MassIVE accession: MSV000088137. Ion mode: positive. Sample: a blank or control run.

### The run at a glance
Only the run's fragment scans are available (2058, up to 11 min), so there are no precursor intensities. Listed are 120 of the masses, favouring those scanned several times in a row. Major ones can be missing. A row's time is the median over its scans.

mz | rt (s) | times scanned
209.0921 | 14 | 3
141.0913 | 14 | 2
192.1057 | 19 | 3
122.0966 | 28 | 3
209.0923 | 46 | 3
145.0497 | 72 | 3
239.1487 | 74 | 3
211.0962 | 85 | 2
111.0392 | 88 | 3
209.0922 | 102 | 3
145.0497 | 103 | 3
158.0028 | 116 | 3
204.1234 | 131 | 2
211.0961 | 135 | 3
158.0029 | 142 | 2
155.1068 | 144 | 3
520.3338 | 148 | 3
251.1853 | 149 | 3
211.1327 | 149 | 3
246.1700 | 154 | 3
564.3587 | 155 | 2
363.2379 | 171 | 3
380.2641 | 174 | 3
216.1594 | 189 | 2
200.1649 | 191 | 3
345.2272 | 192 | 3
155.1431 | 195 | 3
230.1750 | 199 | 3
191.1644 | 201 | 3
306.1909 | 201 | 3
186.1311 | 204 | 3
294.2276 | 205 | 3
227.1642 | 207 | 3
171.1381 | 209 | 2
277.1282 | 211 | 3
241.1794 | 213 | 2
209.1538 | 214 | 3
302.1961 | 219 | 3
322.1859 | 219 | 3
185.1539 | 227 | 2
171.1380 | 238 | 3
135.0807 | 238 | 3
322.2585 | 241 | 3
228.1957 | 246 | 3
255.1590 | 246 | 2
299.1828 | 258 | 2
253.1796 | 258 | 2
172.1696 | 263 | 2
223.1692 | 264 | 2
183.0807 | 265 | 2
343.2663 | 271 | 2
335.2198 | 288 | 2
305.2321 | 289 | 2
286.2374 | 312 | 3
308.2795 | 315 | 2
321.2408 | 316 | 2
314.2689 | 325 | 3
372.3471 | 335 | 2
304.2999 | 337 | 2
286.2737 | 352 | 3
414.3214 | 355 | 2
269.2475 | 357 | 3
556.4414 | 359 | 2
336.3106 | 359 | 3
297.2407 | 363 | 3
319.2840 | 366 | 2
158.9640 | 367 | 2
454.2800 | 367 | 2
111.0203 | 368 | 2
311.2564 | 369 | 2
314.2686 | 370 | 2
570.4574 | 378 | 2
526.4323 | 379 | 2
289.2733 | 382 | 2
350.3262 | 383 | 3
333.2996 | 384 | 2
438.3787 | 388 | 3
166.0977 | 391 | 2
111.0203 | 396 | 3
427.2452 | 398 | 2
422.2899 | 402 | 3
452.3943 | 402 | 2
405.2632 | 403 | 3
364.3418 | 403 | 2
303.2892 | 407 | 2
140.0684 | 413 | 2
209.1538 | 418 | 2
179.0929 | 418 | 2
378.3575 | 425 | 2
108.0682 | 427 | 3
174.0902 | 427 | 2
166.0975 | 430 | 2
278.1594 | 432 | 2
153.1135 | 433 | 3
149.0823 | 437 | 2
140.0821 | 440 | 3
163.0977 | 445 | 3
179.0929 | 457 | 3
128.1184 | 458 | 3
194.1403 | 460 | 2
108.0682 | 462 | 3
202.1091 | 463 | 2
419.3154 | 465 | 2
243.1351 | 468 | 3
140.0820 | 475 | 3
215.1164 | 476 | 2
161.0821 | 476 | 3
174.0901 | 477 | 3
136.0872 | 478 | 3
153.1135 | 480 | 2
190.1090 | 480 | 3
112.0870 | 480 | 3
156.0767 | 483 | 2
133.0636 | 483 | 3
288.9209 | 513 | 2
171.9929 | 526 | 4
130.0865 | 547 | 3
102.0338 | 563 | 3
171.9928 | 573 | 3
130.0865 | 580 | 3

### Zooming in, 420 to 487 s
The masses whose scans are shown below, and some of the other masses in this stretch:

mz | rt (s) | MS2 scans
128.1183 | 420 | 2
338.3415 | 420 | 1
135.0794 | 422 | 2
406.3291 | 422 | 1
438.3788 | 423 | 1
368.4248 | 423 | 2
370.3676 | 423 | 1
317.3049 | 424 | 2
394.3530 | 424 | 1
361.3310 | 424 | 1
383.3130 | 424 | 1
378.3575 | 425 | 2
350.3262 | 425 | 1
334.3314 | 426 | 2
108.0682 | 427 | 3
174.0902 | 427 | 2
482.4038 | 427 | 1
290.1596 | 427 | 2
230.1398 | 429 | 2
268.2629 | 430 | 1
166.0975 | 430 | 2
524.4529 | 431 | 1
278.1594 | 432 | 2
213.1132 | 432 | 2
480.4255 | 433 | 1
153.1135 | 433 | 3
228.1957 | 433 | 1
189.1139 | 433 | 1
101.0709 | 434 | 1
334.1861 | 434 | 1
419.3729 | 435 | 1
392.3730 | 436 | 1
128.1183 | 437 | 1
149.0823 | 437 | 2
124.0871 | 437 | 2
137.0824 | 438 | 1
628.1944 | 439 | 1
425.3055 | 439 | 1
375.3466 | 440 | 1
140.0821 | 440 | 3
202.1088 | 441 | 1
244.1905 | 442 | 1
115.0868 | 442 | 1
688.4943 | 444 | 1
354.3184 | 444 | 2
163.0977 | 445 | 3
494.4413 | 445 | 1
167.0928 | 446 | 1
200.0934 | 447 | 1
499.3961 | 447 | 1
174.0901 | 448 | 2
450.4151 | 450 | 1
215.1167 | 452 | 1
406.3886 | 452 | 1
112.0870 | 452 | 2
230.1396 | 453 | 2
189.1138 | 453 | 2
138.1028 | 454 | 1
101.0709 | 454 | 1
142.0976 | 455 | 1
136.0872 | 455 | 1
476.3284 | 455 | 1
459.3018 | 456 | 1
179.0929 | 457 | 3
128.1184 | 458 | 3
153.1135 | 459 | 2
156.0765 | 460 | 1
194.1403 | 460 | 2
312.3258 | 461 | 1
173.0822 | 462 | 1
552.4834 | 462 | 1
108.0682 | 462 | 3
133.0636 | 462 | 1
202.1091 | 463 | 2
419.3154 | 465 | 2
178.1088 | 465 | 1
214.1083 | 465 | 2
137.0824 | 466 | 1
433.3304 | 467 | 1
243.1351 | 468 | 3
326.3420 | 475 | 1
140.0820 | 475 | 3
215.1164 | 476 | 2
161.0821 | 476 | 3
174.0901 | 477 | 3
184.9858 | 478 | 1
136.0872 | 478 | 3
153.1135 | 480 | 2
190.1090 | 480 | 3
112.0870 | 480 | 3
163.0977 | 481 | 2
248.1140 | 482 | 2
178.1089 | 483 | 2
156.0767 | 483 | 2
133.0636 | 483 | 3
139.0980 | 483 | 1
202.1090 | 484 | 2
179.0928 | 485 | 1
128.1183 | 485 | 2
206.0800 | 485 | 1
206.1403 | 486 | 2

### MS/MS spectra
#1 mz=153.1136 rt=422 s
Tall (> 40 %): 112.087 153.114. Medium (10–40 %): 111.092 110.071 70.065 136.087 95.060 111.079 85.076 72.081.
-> Ion formula C7H13N4+; adduct and structure open. Estimated probability 1.00.
Assigned peaks: 70.065 = C4H8N+ (loss of C3H5N3); 72.081 = C4H10N+ (loss of C3H3N3); 85.076 = C4H9N2+ (loss of C3H4N2); 95.060 = C5H7N2+ (loss of C2H6N2); 110.071 = C5H8N3+ (loss of C2H5N); 111.092 = C6H11N2+ (loss of CH2N2); 112.087 = C5H10N3+ (loss of C2H3N); 136.087 = C7H10N3+ (loss of NH3); 153.114 = precursor

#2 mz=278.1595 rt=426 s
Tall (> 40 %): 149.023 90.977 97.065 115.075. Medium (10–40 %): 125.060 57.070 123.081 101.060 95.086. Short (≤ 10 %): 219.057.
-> C12H24NO6+; most likely C12H20O6 as [M+NH4]+. No structure assigned. Estimated probability 0.77.
Assigned peaks: 57.070 = C4H9+; 95.086 = C7H11+; 97.065 = C6H9O+; 101.060 = C5H9O2+; 115.075 = C6H11O2+; 125.060 = C7H9O2+; 149.023 = C8H5O3+

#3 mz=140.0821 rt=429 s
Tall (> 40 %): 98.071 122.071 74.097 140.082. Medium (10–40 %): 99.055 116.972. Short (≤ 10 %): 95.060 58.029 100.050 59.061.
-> C6H10N3O+; most likely C6H9N3O as [M+H]+. No structure assigned. Estimated probability 0.91.
Assigned peaks: 58.029 = C2H4NO+ (loss of C4H6N2); 59.061 = C2H7N2+ (loss of C4H3NO); 95.060 = C5H7N2+ (loss of CH3NO); 98.071 = C4H8N3+ (loss of C2H2O); 99.055 = C4H7N2O+ (loss of C2H3N); 100.050 = C3H6N3O+ (loss of C3H4); 122.071 = C6H8N3+ (loss of H2O); 140.082 = precursor

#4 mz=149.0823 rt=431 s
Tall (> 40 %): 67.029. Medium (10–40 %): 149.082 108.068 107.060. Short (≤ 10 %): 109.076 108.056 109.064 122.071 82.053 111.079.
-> Ion formula C7H9N4+; adduct and structure open. Estimated probability 1.00.
Assigned peaks: 67.029 = C3H3N2+ (loss of C4H6N2); 107.060 = C6H7N2+ (loss of CH2N2); 108.056 = C5H6N3+ (loss of C2H3N); 108.068 = C6H8N2+•; 109.076 = C6H9N2+ (loss of CN2); 122.071 = C6H8N3+ (loss of HCN); 149.082 = precursor

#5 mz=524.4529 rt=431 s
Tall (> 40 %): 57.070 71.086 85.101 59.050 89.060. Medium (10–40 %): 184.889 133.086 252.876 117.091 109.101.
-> Fragments with one fitting formula: 133.086 C6H13O3+, 117.091 C6H13O2+, 109.101 C8H13+, 89.060 C4H9O2+, 85.101 C6H13+, 71.086 C5H11+, 59.050 C3H7O+, 57.070 C4H9+.

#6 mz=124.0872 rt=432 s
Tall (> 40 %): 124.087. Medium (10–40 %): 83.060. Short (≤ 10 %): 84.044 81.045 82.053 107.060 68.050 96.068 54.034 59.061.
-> Ion formula C6H10N3+; adduct and structure open. Estimated probability 1.00.
Assigned peaks: 54.034 = C3H4N+ (loss of C3H6N2); 59.061 = C2H7N2+ (loss of C4H3N); 68.050 = C4H6N+ (loss of C2H4N2); 81.045 = C4H5N2+ (loss of C2H5N); 83.060 = C4H7N2+ (loss of C2H3N); 107.060 = C6H7N2+ (loss of NH3); 124.087 = precursor

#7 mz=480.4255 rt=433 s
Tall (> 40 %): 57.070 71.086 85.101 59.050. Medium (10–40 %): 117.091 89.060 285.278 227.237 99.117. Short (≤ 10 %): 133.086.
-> [M+NH4]+ of C26H54O6; a weak lead is CCCCCCCCCCCCCOCC(C)OCC(C)OCC(C)OCCOCCO or something close to it. Estimated probability 0.51.
Assigned peaks: 57.070 = C4H9+; 59.050 = C3H7O+; 71.086 = C5H11+; 85.101 = C6H13+; 99.117 = C7H15+; 117.091 = C6H13O2+; 227.237 = C15H31O+
Candidates for C26H54O6 [M+NH4]+, with the chance of each: CCCCCCCCCCCCCOCC(C)OCC(C)OCC(C)OCCOCCO (35%); CCCCCCCCCCCCCCOCC(C)OCC(C)OCCOCCOCCO (5%); other (60%)

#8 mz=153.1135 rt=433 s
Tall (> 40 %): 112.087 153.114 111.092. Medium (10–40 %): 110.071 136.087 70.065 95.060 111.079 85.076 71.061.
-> Ion formula C7H13N4+; adduct and structure open. Estimated probability 1.00.
Assigned peaks: 70.065 = C4H8N+ (loss of C3H5N3); 71.061 = C3H7N2+ (loss of C4H6N2); 85.076 = C4H9N2+ (loss of C3H4N2); 95.060 = C5H7N2+ (loss of C2H6N2); 110.071 = C5H8N3+ (loss of C2H5N); 111.092 = C6H11N2+ (loss of CH2N2); 112.087 = C5H10N3+ (loss of C2H3N); 136.087 = C7H10N3+ (loss of NH3); 153.114 = precursor

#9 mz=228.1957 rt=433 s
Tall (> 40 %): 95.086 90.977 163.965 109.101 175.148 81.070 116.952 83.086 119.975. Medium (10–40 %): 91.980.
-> Ion formula C13H26NO2+; adduct and structure open. Estimated probability 1.00.
Assigned peaks: 81.070 = C6H9+; 83.086 = C6H11+; 95.086 = C7H11+; 109.101 = C8H13+; 175.148 = C13H19+ (loss of 2 H2O + NH3)

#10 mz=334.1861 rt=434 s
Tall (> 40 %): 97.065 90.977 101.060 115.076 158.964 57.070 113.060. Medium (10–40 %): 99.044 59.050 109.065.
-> C15H28NO7+; most likely C15H24O7 as [M+NH4]+. No structure assigned. Estimated probability 0.95.
Assigned peaks: 57.070 = C4H9+; 59.050 = C3H7O+; 97.065 = C6H9O+; 99.044 = C5H7O2+; 101.060 = C5H9O2+; 109.065 = C7H9O+; 113.060 = C6H9O2+; 115.076 = C6H11O2+

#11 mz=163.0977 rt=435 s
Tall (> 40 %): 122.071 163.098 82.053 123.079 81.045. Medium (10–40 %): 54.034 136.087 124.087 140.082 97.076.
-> Ion formula C8H11N4+; adduct and structure open. Estimated probability 1.00.
Assigned peaks: 54.034 = C3H4N+; 81.045 = C4H5N2+ (loss of C4H6N2); 97.076 = C5H9N2+ (loss of C3H2N2); 122.071 = C6H8N3+ (loss of C2H3N); 124.087 = C6H10N3+ (loss of C2HN); 136.087 = C7H10N3+ (loss of HCN); 163.098 = precursor

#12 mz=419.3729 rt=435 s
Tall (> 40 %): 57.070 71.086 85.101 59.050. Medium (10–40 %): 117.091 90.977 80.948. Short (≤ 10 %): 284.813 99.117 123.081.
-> [M+H]+ of C24H50O5; a weak lead is CCCCCCCCCCCCOCC(C)OCC(C)OCC(C)OCC(C)O or something close to it. Estimated probability 0.53.
Assigned peaks: 57.070 = C4H9+; 59.050 = C3H7O+; 71.086 = C5H11+; 85.101 = C6H13+; 99.117 = C7H15+; 117.091 = C6H13O2+

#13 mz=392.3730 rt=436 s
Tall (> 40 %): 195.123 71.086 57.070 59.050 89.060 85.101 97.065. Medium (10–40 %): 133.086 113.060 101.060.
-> C22H50NO4+; most likely C22H46O4 as [M+NH4]+. No structure assigned. This scan alone may not settle the call. Estimated probability 0.87.
Assigned peaks: 57.070 = C4H9+; 59.050 = C3H7O+; 71.086 = C5H11+; 85.101 = C6H13+; 97.065 = C6H9O+; 101.060 = C5H9O2+; 113.060 = C6H9O2+
Candidates for C22H46O4 [M+NH4]+, with the chance of each: 2-[2-(2-hexadecoxyethoxy)ethoxy]ethanol, CCCCCCCCCCCCCCCCOCCOCCOCCO (42%); 2-[2-[2-(2-hexyldecoxy)ethoxy]ethoxy]ethanol, CCCCCCCCC(CCCCCC)COCCOCCOCCO (3%); other (55%)

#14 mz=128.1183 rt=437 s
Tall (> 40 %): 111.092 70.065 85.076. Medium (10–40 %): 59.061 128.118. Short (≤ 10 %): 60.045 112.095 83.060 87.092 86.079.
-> Ion formula C6H14N3+; adduct and structure open. Estimated probability 1.00.
Assigned peaks: 59.061 = C2H7N2+ (loss of C4H7N); 70.065 = C4H8N+ (loss of C2H6N2); 83.060 = C4H7N2+ (loss of C2H7N); 85.076 = C4H9N2+ (loss of C2H5N); 111.092 = C6H11N2+ (loss of NH3); 128.118 = precursor
Candidates for C6H13N3 [M+H]+, with the chance of each: 2-(2-methyl-4,5-dihydroimidazol-1-yl)ethanamine, CC1=NCCN1CCN (10%); other (90%)

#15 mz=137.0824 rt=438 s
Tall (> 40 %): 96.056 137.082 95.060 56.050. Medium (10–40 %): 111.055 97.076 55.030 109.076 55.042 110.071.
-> Ion formula C6H9N4+; adduct and structure open. Estimated probability 0.96.
Assigned peaks: 55.030 = C2H3N2+ (loss of C4H6N2); 56.050 = C3H6N+ (loss of C3H3N3); 95.060 = C5H7N2+ (loss of CH2N2); 96.056 = C4H6N3+ (loss of C2H3N); 97.076 = C5H9N2+ (loss of CN2); 110.071 = C5H8N3+ (loss of HCN); 137.082 = precursor

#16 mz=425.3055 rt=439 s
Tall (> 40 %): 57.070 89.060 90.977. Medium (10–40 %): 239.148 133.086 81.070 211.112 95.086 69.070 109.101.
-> C28H41O3+; most likely C28H40O3 as [M+H]+. No structure assigned. Estimated probability 0.78.
Assigned peaks: 57.070 = C4H9+; 69.070 = C5H9+; 81.070 = C6H9+; 95.086 = C7H11+; 109.101 = C8H13+; 211.112 = C15H15O+

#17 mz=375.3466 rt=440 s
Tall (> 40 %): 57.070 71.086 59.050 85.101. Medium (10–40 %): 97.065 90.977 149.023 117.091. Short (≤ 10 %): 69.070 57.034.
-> Elutes with scan 13, and the two masses fit one molecule, C22H46O4, as [M+NH4]+ there and [M+H]+ here. That would make the ion C22H47O4+.
Assigned peaks: 57.034 = C3H5O+; 57.070 = C4H9+; 59.050 = C3H7O+; 69.070 = C5H9+; 71.086 = C5H11+; 85.101 = C6H13+; 97.065 = C6H9O+; 117.091 = C6H13O2+
Candidates for C22H46O4 [M+H]+, with the chance of each: 2-[2-[2-(11-methyldodecoxy)propoxy]propoxy]propan-1-ol, CC(C)CCCCCCCCCCOC(C)COC(C)COC(C)CO (9%); CCCCCCCCCCCCCOCC(C)OCC(C)OCC(C)O (in silico) (7%); other (84%)

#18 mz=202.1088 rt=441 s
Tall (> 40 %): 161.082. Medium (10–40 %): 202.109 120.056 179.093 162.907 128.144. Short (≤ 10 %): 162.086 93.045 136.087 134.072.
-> Ion formula C10H12N5+; adduct and structure open. Estimated probability 0.99.
Assigned peaks: 93.045 = C5H5N2+; 120.056 = C6H6N3+ (loss of C4H6N2); 134.072 = C7H8N3+ (loss of C3H4N2); 136.087 = C7H10N3+ (loss of C3H2N2); 161.082 = C8H9N4+ (loss of C2H3N); 202.109 = precursor

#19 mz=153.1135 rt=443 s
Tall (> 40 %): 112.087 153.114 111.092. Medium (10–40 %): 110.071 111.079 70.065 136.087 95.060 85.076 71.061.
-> Ion formula C7H13N4+; adduct and structure open. Estimated probability 1.00.
Assigned peaks: 70.065 = C4H8N+ (loss of C3H5N3); 71.061 = C3H7N2+ (loss of C4H6N2); 85.076 = C4H9N2+ (loss of C3H4N2); 95.060 = C5H7N2+ (loss of C2H6N2); 110.071 = C5H8N3+ (loss of C2H5N); 111.092 = C6H11N2+ (loss of CH2N2); 112.087 = C5H10N3+ (loss of C2H3N); 136.087 = C7H10N3+ (loss of NH3); 153.114 = precursor

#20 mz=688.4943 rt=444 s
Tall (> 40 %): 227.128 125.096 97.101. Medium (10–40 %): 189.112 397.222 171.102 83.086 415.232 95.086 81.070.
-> Fragments with one fitting formula: 171.102 C9H15O3+, 125.096 C8H13O+, 97.101 C7H13+, 95.086 C7H11+, 83.086 C6H11+, 81.070 C6H9+.

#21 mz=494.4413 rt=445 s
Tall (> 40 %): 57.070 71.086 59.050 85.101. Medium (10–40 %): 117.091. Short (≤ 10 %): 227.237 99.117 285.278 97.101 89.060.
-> C27H60NO6+; most likely C27H56O6 as [M+NH4]+. No structure assigned. Estimated probability 0.99.
Assigned peaks: 57.070 = C4H9+; 59.050 = C3H7O+; 71.086 = C5H11+; 85.101 = C6H13+; 97.101 = C7H13+; 99.117 = C7H15+; 117.091 = C6H13O2+; 227.237 = C15H31O+
Candidates for C27H56O6 [M+NH4]+, with the chance of each: CCCCCCCCCCCCOCC(C)OCC(C)OCC(C)OCC(C)OCC(C)O (in silico) (19%); CCCCCCCCCCCCOC(C)COC(C)COC(C)COC(C)COC(C)CO (12%); other (69%)

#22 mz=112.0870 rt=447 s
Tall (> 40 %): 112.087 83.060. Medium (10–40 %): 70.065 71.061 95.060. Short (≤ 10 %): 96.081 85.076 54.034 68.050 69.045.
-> Ion formula C5H10N3+; adduct and structure open. Estimated probability 1.00.
Assigned peaks: 54.034 = C3H4N+ (loss of C2H6N2); 68.050 = C4H6N+ (loss of CH4N2); 69.045 = C3H5N2+ (loss of C2H5N); 70.065 = C4H8N+ (loss of CH2N2); 71.061 = C3H7N2+ (loss of C2H3N); 83.060 = C4H7N2+ (loss of CH3N); 85.076 = C4H9N2+ (loss of HCN); 95.060 = C5H7N2+ (loss of NH3); 112.087 = precursor

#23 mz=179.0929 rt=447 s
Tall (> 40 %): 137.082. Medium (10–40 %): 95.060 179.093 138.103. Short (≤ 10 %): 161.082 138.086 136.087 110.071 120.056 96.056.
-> Ion formula C8H11N4O+; adduct and structure open. Estimated probability 0.96.
Assigned peaks: 95.060 = C5H7N2+ (loss of C3H4N2O); 96.056 = C4H6N3+ (loss of C4H5NO); 110.071 = C5H8N3+ (loss of C3H3NO); 120.056 = C6H6N3+ (loss of C2H5NO); 136.087 = C7H10N3+ (loss of HNCO); 137.082 = C6H9N4+ (loss of C2H2O); 161.082 = C8H9N4+ (loss of H2O); 179.093 = precursor

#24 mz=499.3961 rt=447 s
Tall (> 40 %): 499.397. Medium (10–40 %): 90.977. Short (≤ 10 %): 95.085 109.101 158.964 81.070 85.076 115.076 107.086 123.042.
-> Elutes with scan 21, and together they fit one molecule, C27H56O6, as [M+NH4]+ there and [M+Na]+ here. So this ion is probably C27H56NaO6+.
Assigned peaks: 81.070 = C6H9+; 95.085 = C7H11+; 107.086 = C8H11+; 109.101 = C8H13+; 115.076 = C6H11O2+; 499.397 = precursor

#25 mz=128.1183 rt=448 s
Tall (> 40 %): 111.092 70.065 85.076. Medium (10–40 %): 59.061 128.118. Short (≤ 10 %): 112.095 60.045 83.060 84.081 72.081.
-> Ion formula C6H14N3+; adduct and structure open. Estimated probability 1.00.
Assigned peaks: 59.061 = C2H7N2+ (loss of C4H7N); 70.065 = C4H8N+ (loss of C2H6N2); 83.060 = C4H7N2+ (loss of C2H7N); 85.076 = C4H9N2+ (loss of C2H5N); 111.092 = C6H11N2+ (loss of NH3); 128.118 = precursor
Candidates for C6H13N3 [M+H]+, with the chance of each: 2-(2-methyl-4,5-dihydroimidazol-1-yl)ethanamine, CC1=NCCN1CCN (10%); other (90%)

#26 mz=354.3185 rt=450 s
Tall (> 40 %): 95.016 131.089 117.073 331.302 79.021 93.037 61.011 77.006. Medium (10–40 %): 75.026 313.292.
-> Unknown.

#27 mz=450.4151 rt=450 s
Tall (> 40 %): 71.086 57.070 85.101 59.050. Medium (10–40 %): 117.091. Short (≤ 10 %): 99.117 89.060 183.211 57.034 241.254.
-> C25H56NO5+; most likely C25H52O5 as [M+NH4]+. No structure assigned. Estimated probability 0.93.
Assigned peaks: 57.034 = C3H5O+; 57.070 = C4H9+; 59.050 = C3H7O+; 71.086 = C5H11+; 85.101 = C6H13+; 99.117 = C7H15+; 117.091 = C6H13O2+; 183.211 = C13H27+; 241.254 = C16H33O+
Candidates for C25H52O5 [M+NH4]+, with the chance of each: CCCCCCCCCCCCCOCC(C)OCC(C)OCC(C)OCC(C)O (in silico) (19%); other (81%)

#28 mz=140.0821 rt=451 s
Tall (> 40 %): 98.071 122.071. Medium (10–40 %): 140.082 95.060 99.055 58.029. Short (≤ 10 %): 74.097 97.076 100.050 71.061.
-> C6H10N3O+; most likely C6H9N3O as [M+H]+. No structure assigned. Estimated probability 0.95.
Assigned peaks: 58.029 = C2H4NO+ (loss of C4H6N2); 71.061 = C3H7N2+ (loss of C3H3NO); 95.060 = C5H7N2+ (loss of CH3NO); 97.076 = C5H9N2+ (loss of HNCO); 98.071 = C4H8N3+ (loss of C2H2O); 99.055 = C4H7N2O+ (loss of C2H3N); 100.050 = C3H6N3O+ (loss of C3H4); 122.071 = C6H8N3+ (loss of H2O); 140.082 = precursor

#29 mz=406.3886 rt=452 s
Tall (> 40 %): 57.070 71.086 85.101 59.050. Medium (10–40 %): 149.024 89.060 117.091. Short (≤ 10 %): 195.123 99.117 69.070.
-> C23H52NO4+; most likely C23H48O4 as [M+NH4]+. No structure assigned. Estimated probability 0.94.
Assigned peaks: 57.070 = C4H9+; 59.050 = C3H7O+; 69.070 = C5H9+; 71.086 = C5H11+; 85.101 = C6H13+; 99.117 = C7H15+; 117.091 = C6H13O2+
Candidates for C23H48O4 [M+NH4]+, with the chance of each: CCCCCCCCCCCCCCOCC(C)OCC(C)OCC(C)O (48%); 2-[2-(2-tetradecoxypropoxy)propoxy]propan-1-ol, CCCCCCCCCCCCCCOC(C)COC(C)COC(C)CO (4%); other (48%)

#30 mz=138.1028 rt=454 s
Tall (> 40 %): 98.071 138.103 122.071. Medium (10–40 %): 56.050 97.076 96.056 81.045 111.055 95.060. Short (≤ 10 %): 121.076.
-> Ion formula C7H12N3+; adduct and structure open. Estimated probability 0.96.
Assigned peaks: 56.050 = C3H6N+ (loss of C4H6N2); 81.045 = C4H5N2+ (loss of C3H7N); 95.060 = C5H7N2+ (loss of C2H5N); 96.056 = C4H6N3+ (loss of C3H6); 97.076 = C5H9N2+ (loss of C2H3N); 98.071 = C4H8N3+ (loss of C3H4); 121.076 = C7H9N2+ (loss of NH3); 122.071 = C6H8N3+ (loss of CH4); 138.103 = precursor

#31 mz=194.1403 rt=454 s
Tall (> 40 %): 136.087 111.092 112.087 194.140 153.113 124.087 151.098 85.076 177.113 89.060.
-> Ion formula C9H16N5+; adduct and structure open. Estimated probability 0.99.
Assigned peaks: 85.076 = C4H9N2+; 111.092 = C6H11N2+ (loss of C3H5N3); 112.087 = C5H10N3+ (loss of C4H6N2); 124.087 = C6H10N3+ (loss of C3H6N2); 136.087 = C7H10N3+ (loss of C2H6N2); 151.098 = C7H11N4+ (loss of C2H5N); 153.113 = C7H13N4+ (loss of C2H3N); 194.140 = precursor

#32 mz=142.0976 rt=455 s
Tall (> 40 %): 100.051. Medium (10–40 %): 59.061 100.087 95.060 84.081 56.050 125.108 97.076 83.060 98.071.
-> Ion formula C6H12N3O+; adduct and structure open. Estimated probability 0.98.
Assigned peaks: 56.050 = C3H6N+ (loss of C3H6N2O); 59.061 = C2H7N2+ (loss of C4H5NO); 83.060 = C4H7N2+ (loss of C2H5NO); 84.081 = C5H10N+ (loss of CH2N2O); 95.060 = C5H7N2+ (loss of CH5NO); 97.076 = C5H9N2+ (loss of CH3NO); 98.071 = C4H8N3+ (loss of C2H4O); 100.051 = C3H6N3O+ (loss of C3H6); 100.087 = C4H10N3+ (loss of C2H2O)

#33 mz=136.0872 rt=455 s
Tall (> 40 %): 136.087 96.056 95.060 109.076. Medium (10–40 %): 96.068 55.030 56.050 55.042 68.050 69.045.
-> Ion formula C7H10N3+; adduct and structure open. Estimated probability 0.94.
Assigned peaks: 55.030 = C2H3N2+ (loss of C5H7N); 56.050 = C3H6N+ (loss of C4H4N2); 68.050 = C4H6N+ (loss of C3H4N2); 69.045 = C3H5N2+ (loss of C4H5N); 95.060 = C5H7N2+ (loss of C2H3N); 96.056 = C4H6N3+ (loss of C3H4); 109.076 = C6H9N2+ (loss of HCN); 136.087 = precursor

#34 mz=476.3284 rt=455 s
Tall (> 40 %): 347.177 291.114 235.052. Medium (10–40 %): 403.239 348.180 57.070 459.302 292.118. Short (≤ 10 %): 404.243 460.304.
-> [M+NH4]+ of C28H43O3P; best candidate, uncertain: bis(2,4-ditert-butylphenyl) hydrogen phosphite, CC(C)(C)c1ccc(OP(O)Oc2ccc(C(C)(C)C)cc2C(C)(C)C)c(C(C)(C)C)c1. Estimated probability 0.59.
Assigned peaks: 57.070 = C4H9+; 235.052 = C12H12O3P+; 291.114 = C16H20O3P+; 347.177 = C20H28O3P+; 403.239 = C24H36O3P+ (loss of C4H11N); 459.302 = C28H44O3P+ (loss of NH3)
Candidates for C28H43O3P [M+NH4]+, with the chance of each: bis(2,4-ditert-butylphenyl) hydrogen phosphite, CC(C)(C)c1ccc(OP(O)Oc2ccc(C(C)(C)C)cc2C(C)(C)C)c(C(C)(C)C)c1 (59%); other (41%)

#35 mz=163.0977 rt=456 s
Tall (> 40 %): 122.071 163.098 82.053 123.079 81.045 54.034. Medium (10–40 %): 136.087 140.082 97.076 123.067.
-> Ion formula C8H11N4+; adduct and structure open. Estimated probability 1.00.
Assigned peaks: 54.034 = C3H4N+; 81.045 = C4H5N2+ (loss of C4H6N2); 97.076 = C5H9N2+ (loss of C3H2N2); 122.071 = C6H8N3+ (loss of C2H3N); 136.087 = C7H10N3+ (loss of HCN); 163.098 = precursor

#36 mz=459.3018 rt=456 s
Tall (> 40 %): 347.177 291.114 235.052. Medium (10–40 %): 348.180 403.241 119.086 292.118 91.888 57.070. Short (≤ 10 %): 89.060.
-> Appears at about the same time as scan 34, and the two masses fit one molecule, C28H43O3P, as [M+NH4]+ there and [M+H]+ here. So this ion is probably C28H44O3P+.
Assigned peaks: 57.070 = C4H9+; 119.086 = C9H11+; 235.052 = C12H12O3P+; 291.114 = C16H20O3P+; 347.177 = C20H28O3P+; 403.241 = C24H36O3P+ (loss of C4H8)
Candidates for C28H43O3P [M+H]+, with the chance of each: bis(2,4-ditert-butylphenyl) hydrogen phosphite, CC(C)(C)c1ccc(OP(O)Oc2ccc(C(C)(C)C)cc2C(C)(C)C)c(C(C)(C)C)c1 (49%); bis(3,5-ditert-butylphenyl) hydrogen phosphite, CC(C)(C)c1cc(OP(O)Oc2cc(C(C)(C)C)cc(C(C)(C)C)c2)cc(C(C)(C)C)c1 (3%); bis(3,4-ditert-butylphenyl) hydrogen phosphite, CC(C)(C)c1ccc(OP(O)Oc2ccc(C(C)(C)C)c(C(C)(C)C)c2)cc1C(C)(C)C (3%); other (45%)

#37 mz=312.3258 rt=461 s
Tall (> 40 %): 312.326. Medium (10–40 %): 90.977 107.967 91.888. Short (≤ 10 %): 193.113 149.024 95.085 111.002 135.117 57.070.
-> Fragments with one fitting formula: 95.085 C7H11+, 57.070 C4H9+.

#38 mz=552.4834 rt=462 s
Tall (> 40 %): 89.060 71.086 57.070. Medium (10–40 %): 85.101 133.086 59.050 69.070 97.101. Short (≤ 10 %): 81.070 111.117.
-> [M+NH4]+ of C30H62O7; a weak lead is CCCCCCCCCCCCCCCCCCOCCOCCOCCOCCOCCOCCO or something close to it. Estimated probability 0.62.
Assigned peaks: 57.070 = C4H9+; 59.050 = C3H7O+; 69.070 = C5H9+; 71.086 = C5H11+; 81.070 = C6H9+; 85.101 = C6H13+; 97.101 = C7H13+; 111.117 = C8H15+

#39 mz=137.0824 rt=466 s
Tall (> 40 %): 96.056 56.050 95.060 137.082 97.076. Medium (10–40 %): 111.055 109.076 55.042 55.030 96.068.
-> Candidate ion formulas, none certain: C6H9N4+ 0.88. Top candidate: [M+H]+ of C6H8N4. If C6H9N4+: assigned product ions: 97.076 C5H9N2+, 96.056 C4H6N3+, 95.060 C5H7N2+, 56.050 C3H6N+, 55.030 C2H3N2+.

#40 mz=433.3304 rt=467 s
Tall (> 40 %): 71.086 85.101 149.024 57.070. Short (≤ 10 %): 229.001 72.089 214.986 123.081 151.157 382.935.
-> C27H45O4+; most likely C27H44O4 as [M+H]+. No structure assigned. Estimated probability 0.91.
Assigned peaks: 57.070 = C4H9+; 71.086 = C5H11+; 85.101 = C6H13+; 149.024 = C8H5O3+
Candidates for C27H44O4 [M+H]+, with the chance of each: CC(C)CCCCCCCOC(=O)c1ccccc1C(=O)OCCCCCCC(C)C (14%); 2-O-decyl 1-O-nonyl benzene-1,2-dicarboxylate, CCCCCCCCCCOC(=O)c1ccccc1C(=O)OCCCCCCCCC (9%); other (77%)

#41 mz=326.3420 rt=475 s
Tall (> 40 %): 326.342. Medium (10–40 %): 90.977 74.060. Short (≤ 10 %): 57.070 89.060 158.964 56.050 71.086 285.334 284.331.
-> Ion formula probably C21H44NO+. The call may need more than this one scan.

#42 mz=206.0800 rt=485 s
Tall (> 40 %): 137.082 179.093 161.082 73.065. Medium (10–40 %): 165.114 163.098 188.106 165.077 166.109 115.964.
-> Fragments with one fitting formula: 161.082 C8H9N4+, 137.082 C6H9N4+, 73.065 C4H9O+.

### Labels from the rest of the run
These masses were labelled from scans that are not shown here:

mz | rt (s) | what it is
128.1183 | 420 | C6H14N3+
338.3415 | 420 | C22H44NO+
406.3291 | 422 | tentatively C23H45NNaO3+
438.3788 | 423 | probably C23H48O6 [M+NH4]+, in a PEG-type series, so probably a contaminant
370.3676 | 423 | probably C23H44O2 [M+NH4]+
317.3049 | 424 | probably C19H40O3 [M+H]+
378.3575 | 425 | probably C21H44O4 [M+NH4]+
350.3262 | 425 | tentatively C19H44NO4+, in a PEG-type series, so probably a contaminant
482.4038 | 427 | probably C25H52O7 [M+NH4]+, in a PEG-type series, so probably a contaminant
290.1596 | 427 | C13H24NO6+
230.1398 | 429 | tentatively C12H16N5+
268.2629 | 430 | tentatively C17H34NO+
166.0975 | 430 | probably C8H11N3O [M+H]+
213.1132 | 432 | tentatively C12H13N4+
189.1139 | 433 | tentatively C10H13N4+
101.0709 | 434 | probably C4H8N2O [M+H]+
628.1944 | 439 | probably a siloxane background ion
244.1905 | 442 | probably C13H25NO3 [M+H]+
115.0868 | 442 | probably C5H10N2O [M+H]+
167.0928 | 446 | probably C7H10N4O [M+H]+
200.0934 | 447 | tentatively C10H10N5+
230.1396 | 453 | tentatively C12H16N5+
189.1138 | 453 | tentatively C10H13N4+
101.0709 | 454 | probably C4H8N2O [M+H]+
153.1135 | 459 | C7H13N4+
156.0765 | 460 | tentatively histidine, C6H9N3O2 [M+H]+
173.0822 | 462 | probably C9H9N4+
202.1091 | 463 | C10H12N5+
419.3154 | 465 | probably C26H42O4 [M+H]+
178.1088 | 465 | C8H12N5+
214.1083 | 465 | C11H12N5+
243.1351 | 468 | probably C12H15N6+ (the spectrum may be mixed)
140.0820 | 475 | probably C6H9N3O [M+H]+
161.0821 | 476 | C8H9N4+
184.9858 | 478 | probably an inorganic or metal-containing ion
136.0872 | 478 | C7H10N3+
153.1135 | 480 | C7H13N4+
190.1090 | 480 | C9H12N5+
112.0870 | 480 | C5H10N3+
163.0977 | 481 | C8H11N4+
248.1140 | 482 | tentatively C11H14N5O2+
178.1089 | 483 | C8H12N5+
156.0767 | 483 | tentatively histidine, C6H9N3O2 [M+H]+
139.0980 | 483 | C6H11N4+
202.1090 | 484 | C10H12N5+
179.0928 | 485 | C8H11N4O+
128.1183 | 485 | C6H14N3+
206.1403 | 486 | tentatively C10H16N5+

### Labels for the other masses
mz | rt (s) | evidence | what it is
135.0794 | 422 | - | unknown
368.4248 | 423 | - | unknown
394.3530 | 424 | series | likely an ethoxylated polymer, in a series 44.026 Da apart in neutral mass
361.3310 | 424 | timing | probably [M+H]+ of the molecule that gives 378.3575 (C21H44O4)
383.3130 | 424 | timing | probably [M+Na]+ of the molecule that gives 378.3575 (C21H44O4)
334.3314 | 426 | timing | probably [M+NH4]+ of the molecule that gives 317.3049 (C19H40O3)
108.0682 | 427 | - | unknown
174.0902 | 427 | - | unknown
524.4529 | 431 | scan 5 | unknown
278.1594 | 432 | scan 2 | probably C12H20O6 [M+NH4]+
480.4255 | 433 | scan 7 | tentatively CCCCCCCCCCCCCOCC(C)OCC(C)OCC(C)OCCOCCO or an isomer, C26H54O6 [M+NH4]+, usually a lab contaminant
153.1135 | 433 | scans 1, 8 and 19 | C7H13N4+
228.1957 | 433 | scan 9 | C13H26NO2+
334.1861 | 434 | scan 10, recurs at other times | probably C15H24O7 [M+NH4]+ (perhaps background, or a peak's tail)
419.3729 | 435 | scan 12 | tentatively CCCCCCCCCCCCOCC(C)OCC(C)OCC(C)OCC(C)O or an isomer, C24H50O5 [M+H]+, usually a lab contaminant
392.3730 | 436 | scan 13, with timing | probably [M+NH4]+ of the molecule that gives 375.3466 (C22H46O4)
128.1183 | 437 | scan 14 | C6H14N3+
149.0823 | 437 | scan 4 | C7H9N4+
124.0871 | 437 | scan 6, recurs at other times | C6H10N3+ (perhaps background, or a peak's tail)
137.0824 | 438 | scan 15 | C6H9N4+
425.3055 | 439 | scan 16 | probably C28H40O3 [M+H]+
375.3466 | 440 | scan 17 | probably C22H46O4 [M+H]+
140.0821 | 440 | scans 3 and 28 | probably C6H9N3O [M+H]+
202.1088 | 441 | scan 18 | C10H12N5+
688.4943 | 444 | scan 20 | unknown
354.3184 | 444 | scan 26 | unknown
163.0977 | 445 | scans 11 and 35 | C8H11N4+
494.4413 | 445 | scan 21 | probably C27H56O6 [M+NH4]+
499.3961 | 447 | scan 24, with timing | probably [M+Na]+ of the molecule that gives 494.4413 (C27H56O6)
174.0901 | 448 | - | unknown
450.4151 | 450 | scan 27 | probably C25H52O5 [M+NH4]+
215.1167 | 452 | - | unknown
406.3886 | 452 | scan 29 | probably C23H48O4 [M+NH4]+
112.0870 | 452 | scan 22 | C5H10N3+
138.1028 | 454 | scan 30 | C7H12N3+
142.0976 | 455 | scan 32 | C6H12N3O+
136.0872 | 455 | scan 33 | C7H10N3+
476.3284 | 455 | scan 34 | tentatively bis(2,4-ditert-butylphenyl) hydrogen phosphite, C28H43O3P [M+NH4]+, usually a lab contaminant
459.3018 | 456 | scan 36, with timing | probably [M+H]+ of the molecule that gives 476.3284 (C28H43O3P), usually a lab contaminant
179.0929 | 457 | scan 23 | C8H11N4O+
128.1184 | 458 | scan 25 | C6H14N3+
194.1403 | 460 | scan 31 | C9H16N5+
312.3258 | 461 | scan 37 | unknown
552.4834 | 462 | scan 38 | tentatively CCCCCCCCCCCCCCCCCCOCCOCCOCCOCCOCCOCCO or an isomer, C30H62O7 [M+NH4]+, usually a lab contaminant
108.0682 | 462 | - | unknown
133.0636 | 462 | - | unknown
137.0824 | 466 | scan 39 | unknown
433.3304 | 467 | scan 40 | probably C27H44O4 [M+H]+
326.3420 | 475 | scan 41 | tentatively C21H44NO+
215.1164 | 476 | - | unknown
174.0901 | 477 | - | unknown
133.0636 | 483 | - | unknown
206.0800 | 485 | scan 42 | unknown

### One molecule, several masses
- At 424 s, 2 masses probably come from one molecule, C19H40O3: 317.3049 [M+H]+ and 334.3314 [M+NH4]+.
- At 425 s, 3 masses probably come from one molecule, C21H44O4: 378.3575 [M+NH4]+, 361.3310 [M+H]+ and 383.3130 [M+Na]+.
- At 440 s, 2 masses probably come from one molecule, C22H46O4: 375.3466 [M+H]+ and 392.3730 [M+NH4]+.
- At 445 s, 2 masses probably come from one molecule, C27H56O6: 494.4413 [M+NH4]+ and 499.3961 [M+Na]+.
- At 455 s, 2 masses probably come from one molecule, tentatively bis(2,4-ditert-butylphenyl) hydrogen phosphite (C28H43O3P), usually a lab contaminant: 476.3284 [M+NH4]+ and 459.3018 [M+H]+.